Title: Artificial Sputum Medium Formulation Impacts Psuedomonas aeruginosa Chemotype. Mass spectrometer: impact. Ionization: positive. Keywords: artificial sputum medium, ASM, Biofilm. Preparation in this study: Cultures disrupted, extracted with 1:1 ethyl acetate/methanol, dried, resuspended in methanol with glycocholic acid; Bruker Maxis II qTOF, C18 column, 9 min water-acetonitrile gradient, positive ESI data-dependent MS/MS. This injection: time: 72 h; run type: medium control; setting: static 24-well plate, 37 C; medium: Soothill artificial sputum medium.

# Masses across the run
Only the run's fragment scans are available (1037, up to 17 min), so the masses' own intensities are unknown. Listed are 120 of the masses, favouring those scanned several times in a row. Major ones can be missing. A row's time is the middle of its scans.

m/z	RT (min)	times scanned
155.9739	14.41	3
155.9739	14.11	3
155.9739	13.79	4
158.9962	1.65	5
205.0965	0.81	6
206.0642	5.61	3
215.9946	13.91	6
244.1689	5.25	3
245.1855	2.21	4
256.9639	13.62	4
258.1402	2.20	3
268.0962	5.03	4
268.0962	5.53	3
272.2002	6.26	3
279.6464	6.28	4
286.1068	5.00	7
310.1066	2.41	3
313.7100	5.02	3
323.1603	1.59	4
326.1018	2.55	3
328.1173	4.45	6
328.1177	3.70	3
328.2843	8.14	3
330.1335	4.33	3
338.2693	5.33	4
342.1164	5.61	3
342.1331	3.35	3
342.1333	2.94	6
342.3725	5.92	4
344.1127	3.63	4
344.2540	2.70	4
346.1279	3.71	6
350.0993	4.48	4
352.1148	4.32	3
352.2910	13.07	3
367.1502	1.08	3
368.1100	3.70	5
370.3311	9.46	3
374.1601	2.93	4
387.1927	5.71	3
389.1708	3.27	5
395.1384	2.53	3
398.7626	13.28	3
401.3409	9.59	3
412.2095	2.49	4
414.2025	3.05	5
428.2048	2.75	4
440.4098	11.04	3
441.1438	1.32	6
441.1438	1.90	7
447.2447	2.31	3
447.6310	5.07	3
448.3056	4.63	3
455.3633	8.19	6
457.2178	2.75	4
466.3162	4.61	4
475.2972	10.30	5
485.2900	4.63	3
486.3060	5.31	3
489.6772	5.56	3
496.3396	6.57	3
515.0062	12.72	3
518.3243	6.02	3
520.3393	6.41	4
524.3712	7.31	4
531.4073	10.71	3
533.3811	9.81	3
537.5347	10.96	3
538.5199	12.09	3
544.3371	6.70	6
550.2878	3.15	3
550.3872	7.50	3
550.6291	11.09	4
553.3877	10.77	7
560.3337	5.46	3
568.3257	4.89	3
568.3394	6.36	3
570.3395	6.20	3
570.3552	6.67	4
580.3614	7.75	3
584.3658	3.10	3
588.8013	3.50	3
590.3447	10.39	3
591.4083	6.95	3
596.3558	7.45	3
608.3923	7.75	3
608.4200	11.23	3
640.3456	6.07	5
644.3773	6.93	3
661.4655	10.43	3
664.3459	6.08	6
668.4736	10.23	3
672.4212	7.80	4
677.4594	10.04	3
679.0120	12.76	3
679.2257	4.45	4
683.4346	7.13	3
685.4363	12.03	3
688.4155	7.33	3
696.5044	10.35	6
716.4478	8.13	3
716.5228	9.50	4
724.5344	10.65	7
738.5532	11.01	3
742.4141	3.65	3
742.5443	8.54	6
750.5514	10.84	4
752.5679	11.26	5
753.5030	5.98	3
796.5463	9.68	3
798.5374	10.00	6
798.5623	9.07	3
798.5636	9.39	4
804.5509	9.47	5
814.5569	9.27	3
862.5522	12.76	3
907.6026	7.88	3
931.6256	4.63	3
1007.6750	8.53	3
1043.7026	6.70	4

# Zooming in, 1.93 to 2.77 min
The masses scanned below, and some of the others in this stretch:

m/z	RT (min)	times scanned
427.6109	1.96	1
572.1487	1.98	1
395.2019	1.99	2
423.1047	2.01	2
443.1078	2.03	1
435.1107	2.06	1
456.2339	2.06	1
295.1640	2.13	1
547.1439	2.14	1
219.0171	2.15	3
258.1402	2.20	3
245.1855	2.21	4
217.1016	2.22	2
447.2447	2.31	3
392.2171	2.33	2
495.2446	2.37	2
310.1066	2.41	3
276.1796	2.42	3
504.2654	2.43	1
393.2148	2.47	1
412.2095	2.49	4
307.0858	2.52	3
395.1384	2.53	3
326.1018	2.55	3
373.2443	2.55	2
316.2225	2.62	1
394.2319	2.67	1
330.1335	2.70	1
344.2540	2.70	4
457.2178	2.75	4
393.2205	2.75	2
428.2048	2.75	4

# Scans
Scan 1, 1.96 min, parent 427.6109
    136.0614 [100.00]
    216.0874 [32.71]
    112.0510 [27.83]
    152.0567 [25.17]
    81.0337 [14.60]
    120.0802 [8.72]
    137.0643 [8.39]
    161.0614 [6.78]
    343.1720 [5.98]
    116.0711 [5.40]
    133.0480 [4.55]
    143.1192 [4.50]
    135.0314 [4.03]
Fragments with one fitting formula: 120.0802 C8H10N+, 116.0711 C5H10NO2+, 81.0337 C5H5O+.

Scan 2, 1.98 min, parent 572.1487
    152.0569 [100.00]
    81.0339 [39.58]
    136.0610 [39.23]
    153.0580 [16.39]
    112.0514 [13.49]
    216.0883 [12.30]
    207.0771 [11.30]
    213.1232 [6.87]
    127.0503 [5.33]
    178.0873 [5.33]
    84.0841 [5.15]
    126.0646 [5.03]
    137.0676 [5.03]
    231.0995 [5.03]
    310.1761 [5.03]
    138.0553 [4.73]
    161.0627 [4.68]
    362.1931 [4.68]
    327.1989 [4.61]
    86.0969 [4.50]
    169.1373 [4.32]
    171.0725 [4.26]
Ion formula probably C20H27N7O11P+.
Ranked candidates for C20H26N7O11P [M+H]+:
  Cc1cn(C2CC(OP(=O)(O)OCC3OC(n4cnc5c(=O)[nH]c(N)nc54)CC3O)C(CO)O2)c(=O)[nH]c1=O: 15%
  Cc1cn(C2CC(CO)C(OP(=O)(O)OCC3OC(n4cnc5c(=O)[nH]c(N)nc54)CC3O)O2)c(=O)[nH]c1=O: 11%
  COC1C(OP(=O)(O)OCC2OC(n3cnc4c(N)ncnc43)CC2O)C(CO)OC1n1ccc(=O)[nH]c1=O: 8%
  Cc1cn(C2CC(O)C(COP(=O)(O)OC3CC(n4cnc5c(=O)[nH]c(N)nc54)OC3CO)O2)c(=O)[nH]c1=O: 6%
  none of these: 60%
Assigned peaks:
  81.0339: C5H5O+
  86.0969: C5H12N+
  127.0503: C5H7N2O2+
  138.0553: C7H8NO2+
  152.0569: C5H6N5O+
  362.1931: C16H24N7O3+

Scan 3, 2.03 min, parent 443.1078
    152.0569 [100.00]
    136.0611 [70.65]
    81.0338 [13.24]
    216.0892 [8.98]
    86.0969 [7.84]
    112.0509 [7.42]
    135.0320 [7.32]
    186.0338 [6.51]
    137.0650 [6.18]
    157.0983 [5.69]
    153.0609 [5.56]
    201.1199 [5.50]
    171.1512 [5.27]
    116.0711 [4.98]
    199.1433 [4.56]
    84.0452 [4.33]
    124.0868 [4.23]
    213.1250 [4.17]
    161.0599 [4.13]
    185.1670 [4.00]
Fragments with one fitting formula: 86.0969 C5H12N+, 81.0338 C5H5O+.

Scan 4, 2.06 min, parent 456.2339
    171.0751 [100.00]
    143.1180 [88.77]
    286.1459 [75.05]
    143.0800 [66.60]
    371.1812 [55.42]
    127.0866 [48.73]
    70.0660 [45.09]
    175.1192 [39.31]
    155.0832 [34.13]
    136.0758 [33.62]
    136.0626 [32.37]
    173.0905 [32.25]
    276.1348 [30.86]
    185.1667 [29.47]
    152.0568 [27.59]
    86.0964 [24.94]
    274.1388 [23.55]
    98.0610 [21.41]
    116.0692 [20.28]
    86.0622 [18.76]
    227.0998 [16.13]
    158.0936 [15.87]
Fragments with one fitting formula: 143.1180 C7H15N2O+, 136.0758 C8H10NO+, 127.0866 C6H11N2O+, 86.0964 C5H12N+, 70.0660 C4H8N+. Commonly read as 136.0758 (tyrosine immonium), 86.0964 (leucine or isoleucine immonium), 70.0660 (proline immonium), though other structures fit.

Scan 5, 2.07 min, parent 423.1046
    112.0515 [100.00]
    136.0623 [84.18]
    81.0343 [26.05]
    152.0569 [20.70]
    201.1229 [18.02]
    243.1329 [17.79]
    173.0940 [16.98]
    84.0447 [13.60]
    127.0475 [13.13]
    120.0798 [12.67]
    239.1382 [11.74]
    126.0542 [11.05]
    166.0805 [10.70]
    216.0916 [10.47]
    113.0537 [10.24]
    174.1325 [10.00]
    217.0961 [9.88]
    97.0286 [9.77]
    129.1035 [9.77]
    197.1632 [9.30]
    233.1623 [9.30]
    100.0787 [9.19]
Fragments with one fitting formula: 97.0286 C5H5O2+, 84.0447 C4H6NO+, 81.0343 C5H5O+.

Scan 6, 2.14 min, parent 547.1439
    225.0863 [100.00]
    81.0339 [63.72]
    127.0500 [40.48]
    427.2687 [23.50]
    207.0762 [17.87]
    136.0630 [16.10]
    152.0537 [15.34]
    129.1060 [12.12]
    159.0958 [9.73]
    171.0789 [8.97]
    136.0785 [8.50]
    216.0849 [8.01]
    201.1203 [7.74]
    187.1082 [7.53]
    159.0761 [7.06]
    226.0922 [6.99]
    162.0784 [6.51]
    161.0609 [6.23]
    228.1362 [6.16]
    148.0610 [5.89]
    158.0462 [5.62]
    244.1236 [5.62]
Likely formula C20H27N4O12P ([M+H]+, ion C20H28N4O12P+). Class: Pyrimidine nucleotides.
Ranked candidates for C20H27N4O12P [M+H]+:
  Cc1cn(C2CC(O)C(COP(=O)(O)OC3CC(n4cc(C)c(=O)[nH]c4=O)OC3CO)O2)c(=O)[nH]c1=O: 45%
  Cc1cn(C2CC(OP(=O)(O)OC3CC(n4cc(C)c(=O)[nH]c4=O)OC3CO)C(CO)O2)c(=O)[nH]c1=O: 17%
  none of these: 38%
Assigned peaks:
  81.0339: C5H5O+
  127.0500: C5H7N2O2+
  148.0610: C5H10NO4+
  159.0761: C6H11N2O3+
  187.1082: C8H15N2O3+
  207.0762: C10H11N2O3+
  225.0863: C10H13N2O4+

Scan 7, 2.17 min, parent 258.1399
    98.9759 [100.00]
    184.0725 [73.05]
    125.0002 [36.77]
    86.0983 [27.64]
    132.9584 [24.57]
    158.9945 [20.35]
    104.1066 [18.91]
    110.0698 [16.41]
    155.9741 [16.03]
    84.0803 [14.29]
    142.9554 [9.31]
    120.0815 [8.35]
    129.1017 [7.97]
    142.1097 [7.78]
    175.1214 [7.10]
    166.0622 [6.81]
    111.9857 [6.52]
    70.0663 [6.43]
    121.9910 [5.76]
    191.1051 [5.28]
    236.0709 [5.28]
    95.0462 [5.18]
Unknown.

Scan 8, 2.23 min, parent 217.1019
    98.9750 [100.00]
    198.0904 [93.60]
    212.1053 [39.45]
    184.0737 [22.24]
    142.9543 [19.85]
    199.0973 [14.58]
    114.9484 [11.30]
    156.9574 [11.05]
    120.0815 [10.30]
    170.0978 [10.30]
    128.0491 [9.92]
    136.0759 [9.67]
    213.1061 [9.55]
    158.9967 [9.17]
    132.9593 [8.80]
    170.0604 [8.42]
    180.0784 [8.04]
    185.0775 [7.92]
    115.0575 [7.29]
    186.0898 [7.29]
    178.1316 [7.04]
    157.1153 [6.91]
Unassigned.

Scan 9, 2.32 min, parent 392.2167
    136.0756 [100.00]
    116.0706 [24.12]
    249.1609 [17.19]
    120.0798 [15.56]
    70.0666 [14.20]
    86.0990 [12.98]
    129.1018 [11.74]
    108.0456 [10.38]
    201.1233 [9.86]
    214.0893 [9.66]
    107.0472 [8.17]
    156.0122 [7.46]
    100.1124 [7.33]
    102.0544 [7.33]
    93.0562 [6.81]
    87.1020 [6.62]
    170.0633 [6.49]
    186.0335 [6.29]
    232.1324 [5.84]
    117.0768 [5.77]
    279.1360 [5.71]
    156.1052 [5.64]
Likely formula C20H29N3O5 ([M+H]+, ion C20H30N3O5+). Class: Carboxylic acids and derivatives.
Ranked candidates for C20H29N3O5 [M+H]+:
  Tyr-Ile-Pro, CCC(C)C(NC(=O)C(N)Cc1ccc(O)cc1)C(=O)N1CCCC1C(=O)O: 23%
  Leu-Tyr-Pro, CC(C)CC(N)C(=O)NC(Cc1ccc(O)cc1)C(=O)N1CCCC1C(=O)O: 13%
  Tyr-Leu-Pro, CC(C)CC(NC(=O)C(N)Cc1ccc(O)cc1)C(=O)N1CCCC1C(=O)O: 12%
  Ile-Tyr-Pro, CCC(C)C(N)C(=O)NC(Cc1ccc(O)cc1)C(=O)N1CCCC1C(=O)O: 12%
  none of these: 40%
Assigned peaks:
  100.1124: C6H14N+
  102.0544: C4H8NO2+
  116.0706: C5H10NO2+
  120.0798: C8H10N+
  129.1018: C6H13N2O+
  136.0756: C8H10NO+
  201.1233: C9H17N2O3+ (loss of C11H13NO2)
  232.1324: C14H18NO2+ (loss of C6H12N2O3)
  249.1609: C14H21N2O2+ (loss of C6H9NO3)

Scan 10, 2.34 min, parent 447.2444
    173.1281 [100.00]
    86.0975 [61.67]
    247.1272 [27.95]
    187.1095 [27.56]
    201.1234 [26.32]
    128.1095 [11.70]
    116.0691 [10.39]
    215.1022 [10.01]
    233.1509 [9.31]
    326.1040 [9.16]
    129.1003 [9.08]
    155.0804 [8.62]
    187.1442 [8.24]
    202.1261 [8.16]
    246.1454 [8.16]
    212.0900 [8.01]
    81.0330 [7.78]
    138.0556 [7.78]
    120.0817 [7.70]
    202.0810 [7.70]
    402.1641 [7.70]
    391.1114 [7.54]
Likely formula C19H34N4O8 ([M+H]+, ion C19H35N4O8+). A better scan would help confirm this.
Assigned peaks:
  81.0330: C5H5O+
  120.0817: C8H10N+
  138.0556: C7H8NO2+
  173.1281: C8H17N2O2+
  187.1095: C11H13N3+•
  187.1442: C9H19N2O2+
  201.1234: C9H17N2O3+
  215.1022: C9H15N2O4+
  246.1454: C10H20N3O4+

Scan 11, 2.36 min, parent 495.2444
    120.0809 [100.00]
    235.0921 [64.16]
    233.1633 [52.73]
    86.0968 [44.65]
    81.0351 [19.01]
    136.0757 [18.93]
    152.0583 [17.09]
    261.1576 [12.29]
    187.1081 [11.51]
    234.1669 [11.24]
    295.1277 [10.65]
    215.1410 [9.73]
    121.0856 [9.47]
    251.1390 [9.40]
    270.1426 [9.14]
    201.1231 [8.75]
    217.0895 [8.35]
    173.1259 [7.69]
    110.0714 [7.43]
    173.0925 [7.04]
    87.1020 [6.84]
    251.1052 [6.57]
Ion formula probably C23H35N4O8+.
Assigned peaks:
  86.0968: C5H12N+
  110.0714: C5H8N3+
  120.0809: C8H10N+
  136.0757: C8H10NO+
  152.0583: C7H8N2O2+•
  173.0925: C7H13N2O3+
  187.1081: C8H15N2O3+
  201.1231: C9H17N2O3+
  235.0921: C8H15N2O6+
  251.1390: C13H19N2O3+
  295.1277: C14H19N2O5+

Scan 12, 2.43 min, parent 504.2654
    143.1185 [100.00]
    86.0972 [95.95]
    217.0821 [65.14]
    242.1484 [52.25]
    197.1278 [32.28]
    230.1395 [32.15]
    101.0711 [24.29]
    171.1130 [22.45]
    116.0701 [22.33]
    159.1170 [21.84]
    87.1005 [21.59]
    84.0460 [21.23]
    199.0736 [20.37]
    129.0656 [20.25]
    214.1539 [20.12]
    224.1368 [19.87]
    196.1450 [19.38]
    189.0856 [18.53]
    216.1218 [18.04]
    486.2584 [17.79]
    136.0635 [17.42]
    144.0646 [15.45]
Fragments with one fitting formula: 159.1170 C12H15+, 144.0646 C6H10NO3+, 143.1185 C7H15N2O+, 129.0656 C5H9N2O2+, 116.0701 C5H10NO2+, 101.0711 C4H9N2O+, 86.0972 C5H12N+. Commonly read as 86.0972 (leucine or isoleucine immonium), though other structures fit.

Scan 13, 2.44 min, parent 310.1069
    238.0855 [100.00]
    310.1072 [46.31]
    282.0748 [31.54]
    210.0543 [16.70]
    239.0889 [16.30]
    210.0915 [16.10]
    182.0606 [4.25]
Ion formula probably C18H16NO4+.
Assigned peaks:
  182.0606: C12H8NO+ (loss of C6H8O3)
  210.0543: C13H8NO2+ (loss of C5H8O2)
  210.0915: C14H12NO+ (loss of C4H4O3)
  238.0855: C15H12NO2+ (loss of C3H4O2)
  282.0748: C16H12NO4+ (loss of C2H4)
  310.1072: C18H16NO4+ (precursor)

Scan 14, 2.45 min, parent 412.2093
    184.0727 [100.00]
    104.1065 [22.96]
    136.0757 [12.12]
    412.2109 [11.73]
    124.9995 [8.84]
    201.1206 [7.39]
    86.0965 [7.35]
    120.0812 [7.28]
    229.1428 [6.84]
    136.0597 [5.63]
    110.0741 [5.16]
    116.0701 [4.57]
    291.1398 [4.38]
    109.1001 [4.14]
Ion formula probably C17H35NO8P+. Class: Glycerophospholipids.
Assigned peaks:
  86.0965: C5H12N+
  104.1065: C5H14NO+
  116.0701: C5H10NO2+
  120.0812: C8H10N+
  124.9995: C2H6O4P+
  136.0597: C4H10NO4+
  136.0757: C8H10NO+
  229.1428: C12H21O4+ (loss of C5H14NO4P)
  412.2109: C17H35NO8P+ (precursor)

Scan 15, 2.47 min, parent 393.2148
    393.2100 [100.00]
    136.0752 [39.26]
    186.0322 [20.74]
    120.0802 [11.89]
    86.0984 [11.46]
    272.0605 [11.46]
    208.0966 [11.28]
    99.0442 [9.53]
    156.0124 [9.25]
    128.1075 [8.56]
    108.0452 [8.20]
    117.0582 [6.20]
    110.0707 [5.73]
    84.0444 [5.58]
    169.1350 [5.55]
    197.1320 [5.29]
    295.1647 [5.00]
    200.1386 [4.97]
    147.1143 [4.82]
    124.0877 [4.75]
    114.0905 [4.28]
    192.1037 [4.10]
Fragments with one fitting formula: 128.1075 C7H14NO+, 120.0802 C8H10N+, 110.0707 C5H8N3+, 108.0452 C6H6NO+, 99.0442 C5H7O2+, 84.0444 C4H6NO+. Commonly read as 120.0802 (phenylalanine immonium), though other structures fit.

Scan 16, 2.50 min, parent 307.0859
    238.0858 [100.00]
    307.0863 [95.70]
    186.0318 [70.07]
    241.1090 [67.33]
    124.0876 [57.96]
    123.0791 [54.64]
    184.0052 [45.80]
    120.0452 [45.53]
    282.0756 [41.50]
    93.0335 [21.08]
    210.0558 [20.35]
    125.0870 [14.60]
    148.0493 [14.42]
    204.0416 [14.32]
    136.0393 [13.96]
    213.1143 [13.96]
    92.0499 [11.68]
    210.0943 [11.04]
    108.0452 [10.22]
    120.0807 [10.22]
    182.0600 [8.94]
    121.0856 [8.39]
[M+H]+ of C13H14N4O3S; best candidate, uncertain: Cc1cc(C)nc(NS(=O)(=O)c2ccc(NC=O)cc2)n1. Class: Benzene and substituted derivatives.
Ranked candidates for C13H14N4O3S [M+H]+:
  Cc1cc(C)nc(NS(=O)(=O)c2ccc(NC=O)cc2)n1: 54%
  formylsulfamethin, Cc1cc(NS(=O)(=O)c2ccc(NC=O)cc2)nc(C)n1: 3%
  none of these: 43%
Assigned peaks:
  92.0499: C6H6N+
  93.0335: C6H5O+
  108.0452: C6H6NO+ (loss of C7H9N3O2S)
  120.0452: C7H6NO+ (loss of C6H9N3O2S)
  120.0807: C8H10N+ (loss of C5H5N3O3S)
  123.0791: C6H9N3+•
  124.0876: C6H10N3+ (loss of C7H5NO3S)
  136.0393: C7H6NO2+ (loss of C6H9N3OS)
  186.0318: C11H6O3+•
  213.1143: C12H13N4+ (loss of CH2O3S)
  238.0858: C13H10N4O+•
  241.1090: C13H13N4O+ (loss of H2O2S)
  307.0863: C13H15N4O3S+ (precursor)

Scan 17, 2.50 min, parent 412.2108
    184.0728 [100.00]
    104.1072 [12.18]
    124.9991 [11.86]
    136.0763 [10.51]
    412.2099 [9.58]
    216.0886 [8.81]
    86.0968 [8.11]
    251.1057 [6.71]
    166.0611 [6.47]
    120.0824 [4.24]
Likely formula C17H34NO8P ([M+H]+, ion C17H35NO8P+). A better scan would help confirm this.
Assigned peaks:
  86.0968: C5H12N+
  104.1072: C5H14NO+
  124.9991: C2H6O4P+
  136.0763: C8H10NO+
  412.2099: C17H35NO8P+ (precursor)

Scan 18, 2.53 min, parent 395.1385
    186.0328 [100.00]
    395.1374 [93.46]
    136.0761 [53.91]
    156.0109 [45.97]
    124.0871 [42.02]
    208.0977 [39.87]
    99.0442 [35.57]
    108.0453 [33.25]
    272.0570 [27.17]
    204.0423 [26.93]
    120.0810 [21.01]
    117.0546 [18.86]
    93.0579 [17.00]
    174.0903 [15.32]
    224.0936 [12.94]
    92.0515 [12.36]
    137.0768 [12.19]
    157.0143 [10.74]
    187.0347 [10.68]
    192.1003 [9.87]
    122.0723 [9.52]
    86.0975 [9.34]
Ion formula probably C17H23N4O5S+.
Assigned peaks:
  93.0579: C6H7N+•
  99.0442: C5H7O2+
  108.0453: C6H6NO+
  117.0546: C5H9O3+
  120.0810: C8H10N+
  124.0871: C6H10N3+
  136.0761: C8H10NO+
  156.0109: C6H6NO2S+
  174.0903: C9H10N4+•
  208.0977: C11H14NO3+ (loss of C6H9N3O2S)
  272.0570: C9H12N4O4S+•
  395.1374: C17H23N4O5S+ (precursor)

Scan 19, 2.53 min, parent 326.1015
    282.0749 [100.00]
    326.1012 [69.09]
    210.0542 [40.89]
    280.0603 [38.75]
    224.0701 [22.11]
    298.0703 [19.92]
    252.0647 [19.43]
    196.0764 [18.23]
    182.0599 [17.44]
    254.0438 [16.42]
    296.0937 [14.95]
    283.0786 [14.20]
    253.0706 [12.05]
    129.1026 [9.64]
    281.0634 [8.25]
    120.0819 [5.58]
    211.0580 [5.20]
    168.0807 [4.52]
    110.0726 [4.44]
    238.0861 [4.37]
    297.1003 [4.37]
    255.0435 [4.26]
Likely formula C18H15NO5 ([M+H]+, ion C18H16NO5+).
Assigned peaks:
  168.0807: C12H10N+ (loss of C6H6O5)
  182.0599: C12H8NO+ (loss of C6H8O4)
  196.0764: C13H10NO+ (loss of C5H6O4)
  210.0542: C13H8NO2+ (loss of C5H8O3)
  224.0701: C14H10NO2+ (loss of C4H6O3)
  238.0861: C15H12NO2+ (loss of C3H4O3)
  252.0647: C15H10NO3+ (loss of C3H6O2)
  254.0438: C14H8NO4+ (loss of C4H8O)
  280.0603: C16H10NO4+ (loss of C2H6O)
  282.0749: C16H12NO4+ (loss of C2H4O)
  298.0703: C16H12NO5+ (loss of C2H4)
  326.1012: C18H16NO5+ (precursor)

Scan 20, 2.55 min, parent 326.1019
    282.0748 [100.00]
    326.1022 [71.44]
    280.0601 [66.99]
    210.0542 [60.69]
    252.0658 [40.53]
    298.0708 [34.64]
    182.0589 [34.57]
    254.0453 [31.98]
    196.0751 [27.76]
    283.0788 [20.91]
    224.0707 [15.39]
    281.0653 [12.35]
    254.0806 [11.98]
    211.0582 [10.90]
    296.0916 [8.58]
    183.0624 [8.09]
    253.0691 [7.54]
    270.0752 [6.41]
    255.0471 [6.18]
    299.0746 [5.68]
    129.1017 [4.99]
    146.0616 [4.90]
Likely formula C18H15NO5 ([M+H]+, ion C18H16NO5+).
Assigned peaks:
  196.0751: C13H10NO+ (loss of C5H6O4)
  210.0542: C13H8NO2+ (loss of C5H8O3)
  224.0707: C14H10NO2+ (loss of C4H6O3)
  252.0658: C15H10NO3+ (loss of C3H6O2)
  254.0453: C14H8NO4+ (loss of C4H8O)
  254.0806: C15H12NO3+ (loss of C3H4O2)
  270.0752: C15H12NO4+ (loss of C3H4O)
  280.0601: C16H10NO4+ (loss of C2H6O)
  282.0748: C16H12NO4+ (loss of C2H4O)
  296.0916: C17H14NO4+ (loss of CH2O)
  298.0708: C16H12NO5+ (loss of C2H4)
  326.1022: C18H16NO5+ (precursor)

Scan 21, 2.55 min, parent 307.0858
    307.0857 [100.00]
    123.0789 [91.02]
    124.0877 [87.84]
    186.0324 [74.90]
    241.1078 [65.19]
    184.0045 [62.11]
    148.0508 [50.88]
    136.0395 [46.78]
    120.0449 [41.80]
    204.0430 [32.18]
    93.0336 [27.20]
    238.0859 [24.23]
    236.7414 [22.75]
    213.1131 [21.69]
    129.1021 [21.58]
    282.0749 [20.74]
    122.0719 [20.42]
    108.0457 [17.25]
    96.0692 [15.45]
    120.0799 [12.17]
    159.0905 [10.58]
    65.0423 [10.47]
[M+H]+ of C13H14N4O3S; best candidate, uncertain: Cc1cc(C)nc(NS(=O)(=O)c2ccc(NC=O)cc2)n1. Class: Benzene and substituted derivatives.
Ranked candidates for C13H14N4O3S [M+H]+:
  Cc1cc(C)nc(NS(=O)(=O)c2ccc(NC=O)cc2)n1: 53%
  formylsulfamethin, Cc1cc(NS(=O)(=O)c2ccc(NC=O)cc2)nc(C)n1: 3%
  none of these: 44%
Assigned peaks:
  93.0336: C6H5O+
  120.0449: C7H6NO+ (loss of C6H9N3O2S)
  120.0799: C8H10N+ (loss of C5H5N3O3S)
  122.0719: C6H8N3+ (loss of C7H7NO3S)
  123.0789: C6H9N3+•
  124.0877: C6H10N3+ (loss of C7H5NO3S)
  136.0395: C7H6NO2+ (loss of C6H9N3OS)
  148.0508: C7H6N3O+ (loss of C6H9NO2S)
  184.0045: C5H4N4O2S+•
  186.0324: C6H8N3O2S+ (loss of C7H7NO)
  213.1131: C12H13N4+ (loss of CH2O3S)
  238.0859: C13H10N4O+•
  241.1078: C13H13N4O+ (loss of H2O2S)
  307.0857: C13H15N4O3S+ (precursor)

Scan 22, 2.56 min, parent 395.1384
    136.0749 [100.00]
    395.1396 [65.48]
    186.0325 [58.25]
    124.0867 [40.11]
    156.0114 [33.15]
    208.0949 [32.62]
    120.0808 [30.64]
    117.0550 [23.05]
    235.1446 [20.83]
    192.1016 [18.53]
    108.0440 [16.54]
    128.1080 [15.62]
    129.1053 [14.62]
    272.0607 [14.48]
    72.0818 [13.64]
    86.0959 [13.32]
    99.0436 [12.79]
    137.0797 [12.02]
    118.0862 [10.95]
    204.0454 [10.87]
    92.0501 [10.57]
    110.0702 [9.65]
Ion formula probably C17H23N4O5S+.
Assigned peaks:
  86.0959: C5H12N+
  92.0501: C6H6N+
  99.0436: C5H7O2+
  108.0440: C6H6NO+
  117.0550: C5H9O3+
  118.0862: C5H12NO2+
  120.0808: C8H10N+
  124.0867: C6H10N3+
  136.0749: C8H10NO+
  156.0114: C6H6NO2S+
  186.0325: C6H8N3O2S+
  192.1016: C11H14NO2+
  208.0949: C9H12N4O2+•
  235.1446: C13H19N2O2+ (loss of C4H4N2O3S)
  272.0607: C14H12N2O2S+•
  395.1396: C17H23N4O5S+ (precursor)

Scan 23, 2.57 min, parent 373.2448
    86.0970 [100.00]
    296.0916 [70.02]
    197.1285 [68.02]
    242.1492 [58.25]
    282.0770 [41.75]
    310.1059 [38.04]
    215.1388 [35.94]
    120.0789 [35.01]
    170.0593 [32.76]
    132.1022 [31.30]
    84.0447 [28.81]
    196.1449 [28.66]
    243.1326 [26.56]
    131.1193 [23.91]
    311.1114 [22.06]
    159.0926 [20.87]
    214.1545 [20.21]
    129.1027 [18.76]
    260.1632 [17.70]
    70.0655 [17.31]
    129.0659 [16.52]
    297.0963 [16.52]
Ion formula probably C17H33N4O5+.
Assigned peaks:
  70.0655: C4H8N+
  84.0447: C4H6NO+
  86.0970: C5H12N+
  129.0659: C5H9N2O2+
  129.1027: C6H13N2O+
  132.1022: C6H14NO2+
  159.0926: C10H11N2+
  170.0593: C11H8NO+
  196.1449: C10H18N3O+ (loss of C7H15NO4)
  197.1285: C10H17N2O2+ (loss of C7H16N2O3)
  214.1545: C10H20N3O2+ (loss of C7H13NO3)
  215.1388: C10H19N2O3+ (loss of C7H14N2O2)
  242.1492: C11H20N3O3+ (loss of C6H13NO2)
  243.1326: C11H19N2O4+ (loss of C6H14N2O)

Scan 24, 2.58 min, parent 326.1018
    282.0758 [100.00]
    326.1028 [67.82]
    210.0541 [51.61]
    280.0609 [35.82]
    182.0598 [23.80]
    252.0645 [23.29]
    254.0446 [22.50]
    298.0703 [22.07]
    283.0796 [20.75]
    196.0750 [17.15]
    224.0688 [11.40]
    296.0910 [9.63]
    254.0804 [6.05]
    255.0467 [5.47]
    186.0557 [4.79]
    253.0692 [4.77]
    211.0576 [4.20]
Likely formula C18H15NO5 ([M+H]+, ion C18H16NO5+).
Assigned peaks:
  182.0598: C12H8NO+ (loss of C6H8O4)
  186.0557: C11H8NO2+ (loss of C7H8O3)
  196.0750: C13H10NO+ (loss of C5H6O4)
  210.0541: C13H8NO2+ (loss of C5H8O3)
  224.0688: C11H12O5+•
  252.0645: C15H10NO3+ (loss of C3H6O2)
  254.0446: C14H8NO4+ (loss of C4H8O)
  254.0804: C15H12NO3+ (loss of C3H4O2)
  280.0609: C16H10NO4+ (loss of C2H6O)
  282.0758: C16H12NO4+ (loss of C2H4O)
  296.0910: C17H14NO4+ (loss of CH2O)
  298.0703: C16H12NO5+ (loss of C2H4)
  326.1028: C18H16NO5+ (precursor)

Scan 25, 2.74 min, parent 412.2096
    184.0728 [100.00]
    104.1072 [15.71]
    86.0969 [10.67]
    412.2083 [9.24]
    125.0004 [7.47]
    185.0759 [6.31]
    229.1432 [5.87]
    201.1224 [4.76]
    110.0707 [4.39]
A weak lead: LPC 9:1;O, C17H34NO8P, [M+H]+.
Assigned peaks:
  86.0969: C5H12N+
  104.1072: C5H14NO+
  125.0004: C2H6O4P+
  229.1432: C12H21O4+ (loss of C5H14NO4P)
  412.2083: C17H35NO8P+ (precursor)

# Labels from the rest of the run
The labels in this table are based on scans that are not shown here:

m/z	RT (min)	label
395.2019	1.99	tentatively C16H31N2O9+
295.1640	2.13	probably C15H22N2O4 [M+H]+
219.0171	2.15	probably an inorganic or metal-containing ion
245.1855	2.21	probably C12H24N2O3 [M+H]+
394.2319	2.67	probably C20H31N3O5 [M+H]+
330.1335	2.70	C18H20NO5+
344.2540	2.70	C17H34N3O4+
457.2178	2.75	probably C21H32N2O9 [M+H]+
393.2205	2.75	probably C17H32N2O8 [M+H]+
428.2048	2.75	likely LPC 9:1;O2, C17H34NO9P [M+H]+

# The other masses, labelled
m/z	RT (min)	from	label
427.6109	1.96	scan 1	not assigned
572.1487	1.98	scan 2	tentatively C20H27N7O11P+
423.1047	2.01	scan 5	not assigned
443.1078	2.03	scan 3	not assigned
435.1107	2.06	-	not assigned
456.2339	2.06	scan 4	not assigned
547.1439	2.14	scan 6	probably C20H27N4O12P [M+H]+
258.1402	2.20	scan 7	not assigned
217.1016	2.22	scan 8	not assigned
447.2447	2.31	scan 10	probably C19H34N4O8 [M+H]+
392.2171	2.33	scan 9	probably C20H29N3O5 [M+H]+
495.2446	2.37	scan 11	tentatively C23H35N4O8+
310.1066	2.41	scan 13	tentatively C18H16NO4+
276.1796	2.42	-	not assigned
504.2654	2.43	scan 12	not assigned
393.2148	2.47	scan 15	not assigned
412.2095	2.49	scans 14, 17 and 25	tentatively LPC 9:1;O, C17H34NO8P [M+H]+
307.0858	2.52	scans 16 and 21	tentatively Cc1cc(C)nc(NS(=O)(=O)c2ccc(NC=O)cc2)n1, C13H14N4O3S [M+H]+
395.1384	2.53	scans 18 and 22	tentatively C17H23N4O5S+
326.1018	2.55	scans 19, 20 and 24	probably C18H15NO5 [M+H]+
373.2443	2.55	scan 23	tentatively C17H33N4O5+
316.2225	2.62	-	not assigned